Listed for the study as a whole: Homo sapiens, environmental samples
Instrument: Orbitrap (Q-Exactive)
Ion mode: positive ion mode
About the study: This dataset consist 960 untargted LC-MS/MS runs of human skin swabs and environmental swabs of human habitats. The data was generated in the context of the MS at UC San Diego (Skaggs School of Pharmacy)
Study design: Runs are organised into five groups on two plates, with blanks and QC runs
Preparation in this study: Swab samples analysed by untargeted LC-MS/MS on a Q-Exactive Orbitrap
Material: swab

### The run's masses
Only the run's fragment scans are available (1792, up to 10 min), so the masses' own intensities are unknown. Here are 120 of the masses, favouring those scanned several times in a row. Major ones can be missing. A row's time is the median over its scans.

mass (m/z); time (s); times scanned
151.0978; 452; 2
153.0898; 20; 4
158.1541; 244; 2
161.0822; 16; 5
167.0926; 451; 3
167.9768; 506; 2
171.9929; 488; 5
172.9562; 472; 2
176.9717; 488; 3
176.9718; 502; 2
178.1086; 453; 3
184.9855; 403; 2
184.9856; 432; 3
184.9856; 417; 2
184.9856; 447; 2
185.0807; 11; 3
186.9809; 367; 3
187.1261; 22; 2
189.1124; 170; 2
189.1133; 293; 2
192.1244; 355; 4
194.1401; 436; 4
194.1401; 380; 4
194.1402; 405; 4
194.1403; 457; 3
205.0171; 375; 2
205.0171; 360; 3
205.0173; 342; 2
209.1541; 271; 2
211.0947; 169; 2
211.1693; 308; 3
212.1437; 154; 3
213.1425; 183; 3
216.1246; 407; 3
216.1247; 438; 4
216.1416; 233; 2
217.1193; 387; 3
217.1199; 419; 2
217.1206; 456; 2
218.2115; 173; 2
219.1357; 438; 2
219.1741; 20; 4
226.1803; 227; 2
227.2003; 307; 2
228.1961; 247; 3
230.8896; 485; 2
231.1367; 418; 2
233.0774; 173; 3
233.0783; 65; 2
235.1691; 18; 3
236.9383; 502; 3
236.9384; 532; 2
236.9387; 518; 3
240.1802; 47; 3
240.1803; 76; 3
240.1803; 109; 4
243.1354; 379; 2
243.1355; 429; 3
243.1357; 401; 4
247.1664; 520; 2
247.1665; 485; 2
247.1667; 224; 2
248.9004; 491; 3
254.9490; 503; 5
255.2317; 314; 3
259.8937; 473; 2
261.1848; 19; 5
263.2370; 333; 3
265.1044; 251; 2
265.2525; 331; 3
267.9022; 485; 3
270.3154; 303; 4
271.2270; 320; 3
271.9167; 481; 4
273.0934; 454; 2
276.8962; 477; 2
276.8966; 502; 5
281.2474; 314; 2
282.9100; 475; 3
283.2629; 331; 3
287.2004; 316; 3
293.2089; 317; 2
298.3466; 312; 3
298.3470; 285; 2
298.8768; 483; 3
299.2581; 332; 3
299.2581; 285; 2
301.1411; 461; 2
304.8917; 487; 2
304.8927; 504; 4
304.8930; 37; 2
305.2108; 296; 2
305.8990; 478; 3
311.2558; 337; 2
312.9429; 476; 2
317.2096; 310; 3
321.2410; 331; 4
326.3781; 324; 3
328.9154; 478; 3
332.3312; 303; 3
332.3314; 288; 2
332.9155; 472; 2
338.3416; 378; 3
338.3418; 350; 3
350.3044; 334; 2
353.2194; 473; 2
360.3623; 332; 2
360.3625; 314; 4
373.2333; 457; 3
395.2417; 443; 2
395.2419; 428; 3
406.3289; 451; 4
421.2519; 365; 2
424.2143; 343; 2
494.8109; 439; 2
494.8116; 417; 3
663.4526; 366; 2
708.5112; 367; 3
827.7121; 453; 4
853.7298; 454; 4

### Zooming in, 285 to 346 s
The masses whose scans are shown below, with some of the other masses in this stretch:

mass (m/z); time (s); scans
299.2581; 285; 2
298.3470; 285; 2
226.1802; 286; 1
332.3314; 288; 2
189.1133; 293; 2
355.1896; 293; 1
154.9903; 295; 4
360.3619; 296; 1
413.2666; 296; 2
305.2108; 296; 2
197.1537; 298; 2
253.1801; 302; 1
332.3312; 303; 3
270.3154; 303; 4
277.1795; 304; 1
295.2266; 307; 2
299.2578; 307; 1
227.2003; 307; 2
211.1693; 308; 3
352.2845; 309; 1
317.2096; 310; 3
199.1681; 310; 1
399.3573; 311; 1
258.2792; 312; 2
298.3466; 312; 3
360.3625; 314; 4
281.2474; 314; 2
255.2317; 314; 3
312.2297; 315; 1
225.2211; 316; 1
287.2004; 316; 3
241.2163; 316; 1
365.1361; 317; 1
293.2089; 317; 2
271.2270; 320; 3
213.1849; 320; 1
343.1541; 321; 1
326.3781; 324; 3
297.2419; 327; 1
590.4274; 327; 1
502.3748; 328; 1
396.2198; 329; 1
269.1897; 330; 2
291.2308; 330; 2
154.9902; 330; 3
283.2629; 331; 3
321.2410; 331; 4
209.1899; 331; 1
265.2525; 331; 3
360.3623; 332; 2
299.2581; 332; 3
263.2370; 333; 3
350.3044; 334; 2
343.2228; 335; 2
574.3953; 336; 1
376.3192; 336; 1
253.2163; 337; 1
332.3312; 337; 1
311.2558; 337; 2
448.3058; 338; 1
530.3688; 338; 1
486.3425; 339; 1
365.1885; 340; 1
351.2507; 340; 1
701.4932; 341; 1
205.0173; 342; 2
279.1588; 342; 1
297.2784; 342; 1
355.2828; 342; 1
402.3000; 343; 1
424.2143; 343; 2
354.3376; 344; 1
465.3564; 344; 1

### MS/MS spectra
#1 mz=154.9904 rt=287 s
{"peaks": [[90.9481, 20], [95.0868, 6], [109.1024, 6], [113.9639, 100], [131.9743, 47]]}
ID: Likely iron adduct ion: FeC4H7N2O+. (p = 0.92)

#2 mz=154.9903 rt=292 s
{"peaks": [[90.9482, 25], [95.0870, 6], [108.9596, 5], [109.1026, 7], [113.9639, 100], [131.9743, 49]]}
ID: Likely iron adduct ion: FeC4H7N2O+. (p = 0.92)

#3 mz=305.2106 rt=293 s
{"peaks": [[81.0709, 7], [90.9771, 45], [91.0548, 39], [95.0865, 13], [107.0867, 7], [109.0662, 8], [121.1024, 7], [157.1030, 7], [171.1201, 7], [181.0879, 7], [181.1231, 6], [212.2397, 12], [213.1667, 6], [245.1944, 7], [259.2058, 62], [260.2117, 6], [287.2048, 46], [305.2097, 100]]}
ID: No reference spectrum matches. No formula scored well. Mass differences fit CH2O2 to 259.2058. Low-mass fragments fit 91.0548 C7H7+. Commonly read as 91.0548 (benzyl or tropylium), though other structures fit.

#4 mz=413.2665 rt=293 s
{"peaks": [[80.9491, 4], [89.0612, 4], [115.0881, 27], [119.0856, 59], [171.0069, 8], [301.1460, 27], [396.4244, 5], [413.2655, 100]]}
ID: The ion is C24H38NaO4+. This scan alone may not settle the call.

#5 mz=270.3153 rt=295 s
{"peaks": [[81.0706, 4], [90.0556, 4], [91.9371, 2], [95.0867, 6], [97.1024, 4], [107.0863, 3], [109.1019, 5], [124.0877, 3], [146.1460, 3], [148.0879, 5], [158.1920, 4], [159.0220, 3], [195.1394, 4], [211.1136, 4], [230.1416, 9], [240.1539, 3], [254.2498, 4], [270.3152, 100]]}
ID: Ion formula probably C18H40N+.

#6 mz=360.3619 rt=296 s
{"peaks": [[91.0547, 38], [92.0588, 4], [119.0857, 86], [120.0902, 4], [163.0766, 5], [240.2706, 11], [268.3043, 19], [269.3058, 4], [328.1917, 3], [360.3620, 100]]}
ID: The ion is C25H46N+. This scan alone may not settle the call. (p = 0.91).
Peaks: 91.0547 C7H7+; 119.0857 C9H11+; 360.3620 precursor

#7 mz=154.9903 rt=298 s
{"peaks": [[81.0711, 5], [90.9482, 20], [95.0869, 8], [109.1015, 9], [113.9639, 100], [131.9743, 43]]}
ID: Likely iron adduct ion: FeC4H7N2O+. (p = 0.92)

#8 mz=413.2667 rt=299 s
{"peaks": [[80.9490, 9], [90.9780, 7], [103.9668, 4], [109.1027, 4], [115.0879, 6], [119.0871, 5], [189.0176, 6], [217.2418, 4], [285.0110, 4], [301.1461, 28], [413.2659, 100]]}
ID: The ion is C24H38NaO4+. This scan alone may not settle the call.

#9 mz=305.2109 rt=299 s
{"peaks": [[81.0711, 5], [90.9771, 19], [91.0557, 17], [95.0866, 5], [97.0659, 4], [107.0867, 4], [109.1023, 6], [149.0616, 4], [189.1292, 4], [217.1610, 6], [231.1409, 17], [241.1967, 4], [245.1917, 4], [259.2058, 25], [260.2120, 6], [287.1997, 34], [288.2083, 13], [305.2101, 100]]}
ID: Ion C19H29O3+, likely [M+H]+ of C19H28O3; structure open.

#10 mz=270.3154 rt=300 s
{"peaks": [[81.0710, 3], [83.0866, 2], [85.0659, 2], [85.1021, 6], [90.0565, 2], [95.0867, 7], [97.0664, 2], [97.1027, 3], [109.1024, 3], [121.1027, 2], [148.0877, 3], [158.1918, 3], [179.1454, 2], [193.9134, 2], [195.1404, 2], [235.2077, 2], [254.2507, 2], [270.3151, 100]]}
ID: The ion is C18H40N+.

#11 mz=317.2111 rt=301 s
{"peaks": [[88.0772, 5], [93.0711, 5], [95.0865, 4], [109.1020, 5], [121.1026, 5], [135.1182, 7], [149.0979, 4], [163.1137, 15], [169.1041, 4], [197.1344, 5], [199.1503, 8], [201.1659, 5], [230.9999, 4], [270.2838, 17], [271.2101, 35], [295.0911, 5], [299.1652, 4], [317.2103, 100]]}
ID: The ion is C20H29O3+. This scan alone may not settle the call.

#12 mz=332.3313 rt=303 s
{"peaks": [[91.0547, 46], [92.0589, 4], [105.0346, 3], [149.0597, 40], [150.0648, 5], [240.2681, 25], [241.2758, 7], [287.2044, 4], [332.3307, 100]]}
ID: The ion is C23H42N+.

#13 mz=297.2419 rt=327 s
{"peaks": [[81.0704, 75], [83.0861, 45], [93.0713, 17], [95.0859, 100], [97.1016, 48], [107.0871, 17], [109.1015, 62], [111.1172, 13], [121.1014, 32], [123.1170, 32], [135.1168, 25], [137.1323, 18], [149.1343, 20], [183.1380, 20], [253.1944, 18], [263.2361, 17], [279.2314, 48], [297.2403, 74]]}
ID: C18H32O3, [M+H]+: FA 18:2;O or an isomer (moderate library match). Class: fatty acid.
Peaks: 81.0704 C6H9+; 83.0861 C6H11+; 95.0859 C7H11+; 97.1016 C7H13+; 109.1015 C8H13+; 111.1172 C8H15+; 121.1014 C9H13+; 123.1170 C9H15+; 135.1168 C10H15+; 137.1323 C10H17+; 297.2403 precursor

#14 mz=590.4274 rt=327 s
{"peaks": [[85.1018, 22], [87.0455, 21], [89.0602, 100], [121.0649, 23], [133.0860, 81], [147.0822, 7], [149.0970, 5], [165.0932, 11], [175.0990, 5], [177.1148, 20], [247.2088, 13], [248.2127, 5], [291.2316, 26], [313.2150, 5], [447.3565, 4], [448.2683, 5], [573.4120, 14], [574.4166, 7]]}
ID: The ion is C31H60NO9+. (p = 1.00). Likely class: Phenol ethers.
Peaks: 85.1018 C6H13+; 121.0649 C8H9O+; 149.0970 C10H13O+; 291.2316 C19H31O2+

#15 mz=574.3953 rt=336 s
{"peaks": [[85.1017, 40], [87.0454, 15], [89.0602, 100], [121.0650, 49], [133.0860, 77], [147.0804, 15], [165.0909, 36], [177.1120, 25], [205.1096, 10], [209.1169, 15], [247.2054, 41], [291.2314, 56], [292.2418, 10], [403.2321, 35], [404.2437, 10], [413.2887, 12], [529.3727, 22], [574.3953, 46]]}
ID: Tentatively CCCCCCCCCc1ccc(OCCOCCOCCOCCOCCOCCOCCC(=O)O)cc1 or a related isomer (C30H52O9, [M+NH4]+). (p = 0.51).
Possible structures for C30H52O9 [M+NH4]+ (probability): 0.29 CCCCCCCCCc1ccc(OCCOCCOCCOCCOCCOCCOCCC(=O)O)cc1; 0.04 CCCCCCCCCc1ccc(OCCOCCOCCOCCOCCOCCOCCOC=O)cc1 (in silico); 0.67 none of these
Peaks: 85.1017 C6H13+; 89.0602 C4H9O2+; 121.0650 C8H9O+; 133.0860 C6H13O3+; 147.0804 C10H11O+; 165.0909 C10H13O2+; 177.1120 C8H17O4+; 205.1096 C12H15NO2+•; 209.1169 C12H17O3+; 247.2054 C17H27O+; 574.3953 precursor

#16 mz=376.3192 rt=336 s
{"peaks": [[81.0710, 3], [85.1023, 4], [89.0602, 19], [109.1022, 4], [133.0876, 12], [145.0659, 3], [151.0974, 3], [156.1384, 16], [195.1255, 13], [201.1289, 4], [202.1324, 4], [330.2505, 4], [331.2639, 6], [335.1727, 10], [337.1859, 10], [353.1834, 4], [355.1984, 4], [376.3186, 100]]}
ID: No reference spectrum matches. No formula scored well. Low-mass fragments fit 156.1384 C9H18NO+, 89.0602 C4H9O2+. Commonly read as 89.0602 (polyethylene glycol unit), though other structures fit.

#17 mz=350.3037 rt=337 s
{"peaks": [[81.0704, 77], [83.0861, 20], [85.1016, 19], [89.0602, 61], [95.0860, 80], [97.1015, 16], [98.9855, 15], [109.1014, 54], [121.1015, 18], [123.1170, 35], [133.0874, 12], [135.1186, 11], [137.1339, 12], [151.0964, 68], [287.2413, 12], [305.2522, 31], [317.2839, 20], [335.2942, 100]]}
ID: Ion formula probably C20H41NNaO2+. This ion alone may not settle the call. (p = 0.80).
Peaks: 81.0704 C6H9+; 83.0861 C6H11+; 85.1016 C6H13+; 95.0860 C7H11+; 97.1015 C7H13+; 109.1014 C8H13+; 121.1015 C9H13+; 123.1170 C9H15+

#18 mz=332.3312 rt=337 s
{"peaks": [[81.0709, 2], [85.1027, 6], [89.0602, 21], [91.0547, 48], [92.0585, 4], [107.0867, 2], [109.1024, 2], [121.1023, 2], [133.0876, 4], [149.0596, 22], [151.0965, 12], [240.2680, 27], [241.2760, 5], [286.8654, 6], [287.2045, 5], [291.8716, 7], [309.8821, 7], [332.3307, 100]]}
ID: The ion is C23H42N+. This scan alone may not settle the call.

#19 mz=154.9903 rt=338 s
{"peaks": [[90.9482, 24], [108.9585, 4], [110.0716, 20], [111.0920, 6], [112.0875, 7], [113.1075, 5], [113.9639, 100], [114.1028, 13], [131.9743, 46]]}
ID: Likely iron adduct ion: FeC4H7N2O+. (p = 0.95)

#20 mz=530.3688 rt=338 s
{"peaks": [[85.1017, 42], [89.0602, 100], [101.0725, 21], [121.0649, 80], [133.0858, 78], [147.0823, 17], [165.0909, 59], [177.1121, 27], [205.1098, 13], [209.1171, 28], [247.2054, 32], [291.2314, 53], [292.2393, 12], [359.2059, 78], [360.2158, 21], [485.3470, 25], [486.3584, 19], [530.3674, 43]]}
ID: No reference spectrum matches. No formula scored well. Low-mass fragments fit 133.0858 C6H13O3+, 121.0649 C8H9O+, 89.0602 C4H9O2+, 85.1017 C6H13+. Commonly read as 133.0858 (polyethylene glycol unit), 89.0602 (polyethylene glycol unit), though other structures fit.

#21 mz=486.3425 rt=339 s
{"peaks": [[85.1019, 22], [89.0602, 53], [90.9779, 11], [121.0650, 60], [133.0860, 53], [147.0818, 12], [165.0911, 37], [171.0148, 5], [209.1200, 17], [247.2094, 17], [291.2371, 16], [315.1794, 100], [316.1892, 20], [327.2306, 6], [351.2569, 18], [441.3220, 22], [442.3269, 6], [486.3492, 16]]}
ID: Ion C26H48NO7+, likely [M+NH4]+ of C26H44O7; structure open. (p = 0.75).
Possible structures for C26H44O7 [M+NH4]+ (probability): 0.13 CCCCCCCCCc1ccc(OCCOCCOCCOCCOCCC(=O)O)cc1; 0.87 none of these
Peaks: 85.1019 C6H13+; 121.0650 C8H9O+; 165.0911 C10H13O2+; 209.1200 C15H15N+•; 351.2569 C24H33NO+•; 441.3220 C25H45O6+ loss of CH3NO; 486.3492 precursor

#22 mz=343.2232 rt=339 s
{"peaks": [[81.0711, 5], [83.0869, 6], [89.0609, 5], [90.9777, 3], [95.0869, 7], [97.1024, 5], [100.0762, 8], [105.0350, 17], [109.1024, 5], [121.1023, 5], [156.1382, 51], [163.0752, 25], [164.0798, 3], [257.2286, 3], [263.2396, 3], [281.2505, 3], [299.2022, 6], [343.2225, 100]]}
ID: Ion formula probably C17H31N2O5+. This scan alone may not settle the call. (p = 0.69).
Peaks: 100.0762 C5H10NO+; 109.1024 C8H13+; 121.1023 C9H13+; 156.1382 C9H18NO+; 163.0752 C10H11O2+; 343.2225 precursor

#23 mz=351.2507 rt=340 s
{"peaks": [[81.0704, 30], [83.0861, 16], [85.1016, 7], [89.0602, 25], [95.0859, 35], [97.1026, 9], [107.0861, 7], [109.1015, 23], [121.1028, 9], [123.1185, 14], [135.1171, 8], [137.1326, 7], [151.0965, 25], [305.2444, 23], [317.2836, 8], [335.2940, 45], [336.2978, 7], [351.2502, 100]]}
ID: Ion C19H36NaO4+, likely [M+Na]+ of C19H36O4; structure open. (p = 0.85).
Peaks: 81.0704 C6H9+; 83.0861 C6H11+; 85.1016 C6H13+; 95.0859 C7H11+; 107.0861 C8H11+; 109.1015 C8H13+; 135.1171 C10H15+; 137.1326 C10H17+; 151.0965 C6H15O4+; 351.2502 precursor

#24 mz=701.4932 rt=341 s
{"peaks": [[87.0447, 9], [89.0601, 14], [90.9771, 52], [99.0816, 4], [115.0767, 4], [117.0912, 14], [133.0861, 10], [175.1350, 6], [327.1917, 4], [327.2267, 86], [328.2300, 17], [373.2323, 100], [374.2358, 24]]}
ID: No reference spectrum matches. No formula scored well. Low-mass fragments fit 133.0861 C6H13O3+, 117.0912 C6H13O2+, 89.0601 C4H9O2+, 87.0447 C4H7O2+.

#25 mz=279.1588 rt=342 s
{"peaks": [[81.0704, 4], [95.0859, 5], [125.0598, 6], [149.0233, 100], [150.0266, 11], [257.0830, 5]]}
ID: Ion C16H23O4+, likely [M+H]+ of C16H22O4; structure open. (p = 0.95). Likely class: Benzene and substituted derivatives.
Peaks: 81.0704 C6H9+; 95.0859 C7H11+; 125.0598 C7H9O2+; 149.0233 C8H5O3+

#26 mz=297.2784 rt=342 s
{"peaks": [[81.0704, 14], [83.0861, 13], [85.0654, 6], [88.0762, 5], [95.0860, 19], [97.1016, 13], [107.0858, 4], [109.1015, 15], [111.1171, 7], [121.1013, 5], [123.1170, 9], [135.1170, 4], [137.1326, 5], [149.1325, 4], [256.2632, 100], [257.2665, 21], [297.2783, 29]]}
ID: Ion C19H37O2+, likely [M+H]+ of C19H36O2; structure open. Much of the strong signal is not assigned to this ion.

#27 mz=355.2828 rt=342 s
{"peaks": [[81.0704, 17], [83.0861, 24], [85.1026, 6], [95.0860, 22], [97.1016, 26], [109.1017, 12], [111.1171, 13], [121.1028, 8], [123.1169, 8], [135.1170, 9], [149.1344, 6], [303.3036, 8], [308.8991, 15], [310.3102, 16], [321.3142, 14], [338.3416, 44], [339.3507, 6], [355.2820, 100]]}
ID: Ion formula probably C19H40NaO4+. This scan alone may not settle the call.

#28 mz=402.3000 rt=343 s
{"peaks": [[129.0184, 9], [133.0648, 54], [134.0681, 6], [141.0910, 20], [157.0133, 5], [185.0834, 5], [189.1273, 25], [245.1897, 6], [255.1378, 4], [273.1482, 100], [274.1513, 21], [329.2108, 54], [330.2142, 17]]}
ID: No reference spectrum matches. No formula scored well. Low-mass fragments fit 141.0910 C8H13O2+, 133.0648 C9H9O+, 129.0184 C5H5O4+.

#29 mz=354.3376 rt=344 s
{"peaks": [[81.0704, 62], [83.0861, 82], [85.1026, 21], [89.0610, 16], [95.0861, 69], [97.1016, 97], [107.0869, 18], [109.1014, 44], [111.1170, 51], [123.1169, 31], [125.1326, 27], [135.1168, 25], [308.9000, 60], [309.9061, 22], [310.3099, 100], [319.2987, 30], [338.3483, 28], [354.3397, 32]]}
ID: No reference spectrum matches. No formula scored well. Low-mass fragments fit 135.1168 C10H15+, 125.1326 C9H17+, 123.1169 C9H15+, 111.1170 C8H15+, 109.1014 C8H13+, 97.1016 C7H13+, 95.0861 C7H11+, 83.0861 C6H11+, 81.0704 C6H9+.

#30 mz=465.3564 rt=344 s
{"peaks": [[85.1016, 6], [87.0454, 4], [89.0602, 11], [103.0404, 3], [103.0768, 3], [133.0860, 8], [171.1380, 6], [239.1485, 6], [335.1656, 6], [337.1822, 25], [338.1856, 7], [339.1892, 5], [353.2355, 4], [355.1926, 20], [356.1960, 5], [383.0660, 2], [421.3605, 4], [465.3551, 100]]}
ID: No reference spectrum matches. No formula scored well. Low-mass fragments fit 171.1380 C10H19O2+, 133.0860 C6H13O3+, 89.0602 C4H9O2+, 85.1016 C6H13+. Commonly read as 133.0860 (polyethylene glycol unit), 89.0602 (polyethylene glycol unit), though other structures fit.

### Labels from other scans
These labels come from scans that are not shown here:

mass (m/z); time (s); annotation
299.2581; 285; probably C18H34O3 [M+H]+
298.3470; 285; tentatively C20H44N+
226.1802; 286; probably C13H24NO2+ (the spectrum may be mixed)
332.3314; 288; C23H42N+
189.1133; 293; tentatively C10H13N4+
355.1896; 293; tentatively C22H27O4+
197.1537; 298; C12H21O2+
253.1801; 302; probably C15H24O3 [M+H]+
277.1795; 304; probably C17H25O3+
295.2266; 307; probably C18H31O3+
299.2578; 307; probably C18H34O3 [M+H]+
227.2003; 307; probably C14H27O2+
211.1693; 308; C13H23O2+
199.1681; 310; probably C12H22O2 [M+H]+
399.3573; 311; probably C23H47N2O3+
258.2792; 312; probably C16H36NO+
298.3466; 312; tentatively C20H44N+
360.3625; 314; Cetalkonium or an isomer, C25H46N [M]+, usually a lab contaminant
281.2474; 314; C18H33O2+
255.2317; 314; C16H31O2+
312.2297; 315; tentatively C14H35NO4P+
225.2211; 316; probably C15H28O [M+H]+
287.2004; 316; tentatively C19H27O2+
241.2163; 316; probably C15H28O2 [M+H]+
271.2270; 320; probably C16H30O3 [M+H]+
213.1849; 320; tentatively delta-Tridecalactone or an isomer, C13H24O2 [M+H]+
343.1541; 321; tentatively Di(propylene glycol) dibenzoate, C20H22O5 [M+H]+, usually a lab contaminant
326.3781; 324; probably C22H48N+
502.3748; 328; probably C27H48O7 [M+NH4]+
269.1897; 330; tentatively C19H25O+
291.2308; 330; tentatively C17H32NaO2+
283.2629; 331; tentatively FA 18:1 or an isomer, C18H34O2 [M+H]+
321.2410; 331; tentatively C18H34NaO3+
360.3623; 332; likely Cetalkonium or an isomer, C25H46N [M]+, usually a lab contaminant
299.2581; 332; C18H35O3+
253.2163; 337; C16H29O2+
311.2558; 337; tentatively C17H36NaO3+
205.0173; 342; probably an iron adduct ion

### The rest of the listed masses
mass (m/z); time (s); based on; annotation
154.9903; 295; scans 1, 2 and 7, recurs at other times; probably an iron adduct ion (perhaps background, or a peak's tail)
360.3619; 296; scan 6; probably C25H46N+
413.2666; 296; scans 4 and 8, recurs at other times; probably C24H38NaO4+ (perhaps background, or a peak's tail)
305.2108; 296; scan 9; probably C19H28O3 [M+H]+
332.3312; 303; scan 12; probably C23H42N+
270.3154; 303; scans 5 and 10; tentatively C18H40N+
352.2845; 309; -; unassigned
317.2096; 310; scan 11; probably C20H29O3+
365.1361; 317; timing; probably [M+Na]+ of the molecule that gives 343.1541 (tentatively Di(propylene glycol) dibenzoate), usually a lab contaminant
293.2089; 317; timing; probably [M+Na]+ of the molecule that gives 271.2270 (C16H30O3)
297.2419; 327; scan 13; tentatively FA 18:2;O or an isomer, C18H32O3 [M+H]+
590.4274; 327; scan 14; C31H60NO9+
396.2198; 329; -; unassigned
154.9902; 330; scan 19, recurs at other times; probably an iron adduct ion (perhaps background, or a peak's tail)
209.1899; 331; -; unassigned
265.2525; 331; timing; probably [M+H-H2O]+ of the molecule that gives 283.2629 (tentatively FA 18:1 or an isomer)
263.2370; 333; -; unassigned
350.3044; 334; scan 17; tentatively C20H41NNaO2+
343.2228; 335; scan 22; tentatively C17H31N2O5+
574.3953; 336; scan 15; tentatively CCCCCCCCCc1ccc(OCCOCCOCCOCCOCCOCCOCCC(=O)O)cc1 or an isomer, C30H52O9 [M+NH4]+, usually a lab contaminant
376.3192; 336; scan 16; unassigned
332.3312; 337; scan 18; probably C23H42N+
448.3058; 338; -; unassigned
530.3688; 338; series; probably a PEG-type polymer or detergent, in a series with steps of C2H4O
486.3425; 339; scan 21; probably C26H44O7 [M+NH4]+, in a PEG-type series, so probably a contaminant
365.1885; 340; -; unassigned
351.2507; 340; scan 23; probably C19H36O4 [M+Na]+
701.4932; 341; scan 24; unassigned
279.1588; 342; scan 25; probably C16H22O4 [M+H]+
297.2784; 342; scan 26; probably C19H36O2 [M+H]+ (the spectrum may be mixed)
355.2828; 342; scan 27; tentatively C19H40NaO4+
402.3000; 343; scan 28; unassigned
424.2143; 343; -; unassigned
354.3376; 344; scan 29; unassigned
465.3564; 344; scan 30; unassigned

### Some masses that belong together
- At 320 s, 2 masses probably come from one molecule, C16H30O3: 271.2270 [M+H]+ and 293.2089 [M+Na]+.
- At 321 s, 2 masses probably come from one molecule, tentatively Di(propylene glycol) dibenzoate (C20H22O5), usually a lab contaminant: 343.1541 [M+H]+ and 365.1361 [M+Na]+.
- At 331 s, 2 masses probably come from one molecule, tentatively FA 18:1 or an isomer (C18H34O2): 283.2629 [M+H]+ and 265.2525 [M+H-H2O]+.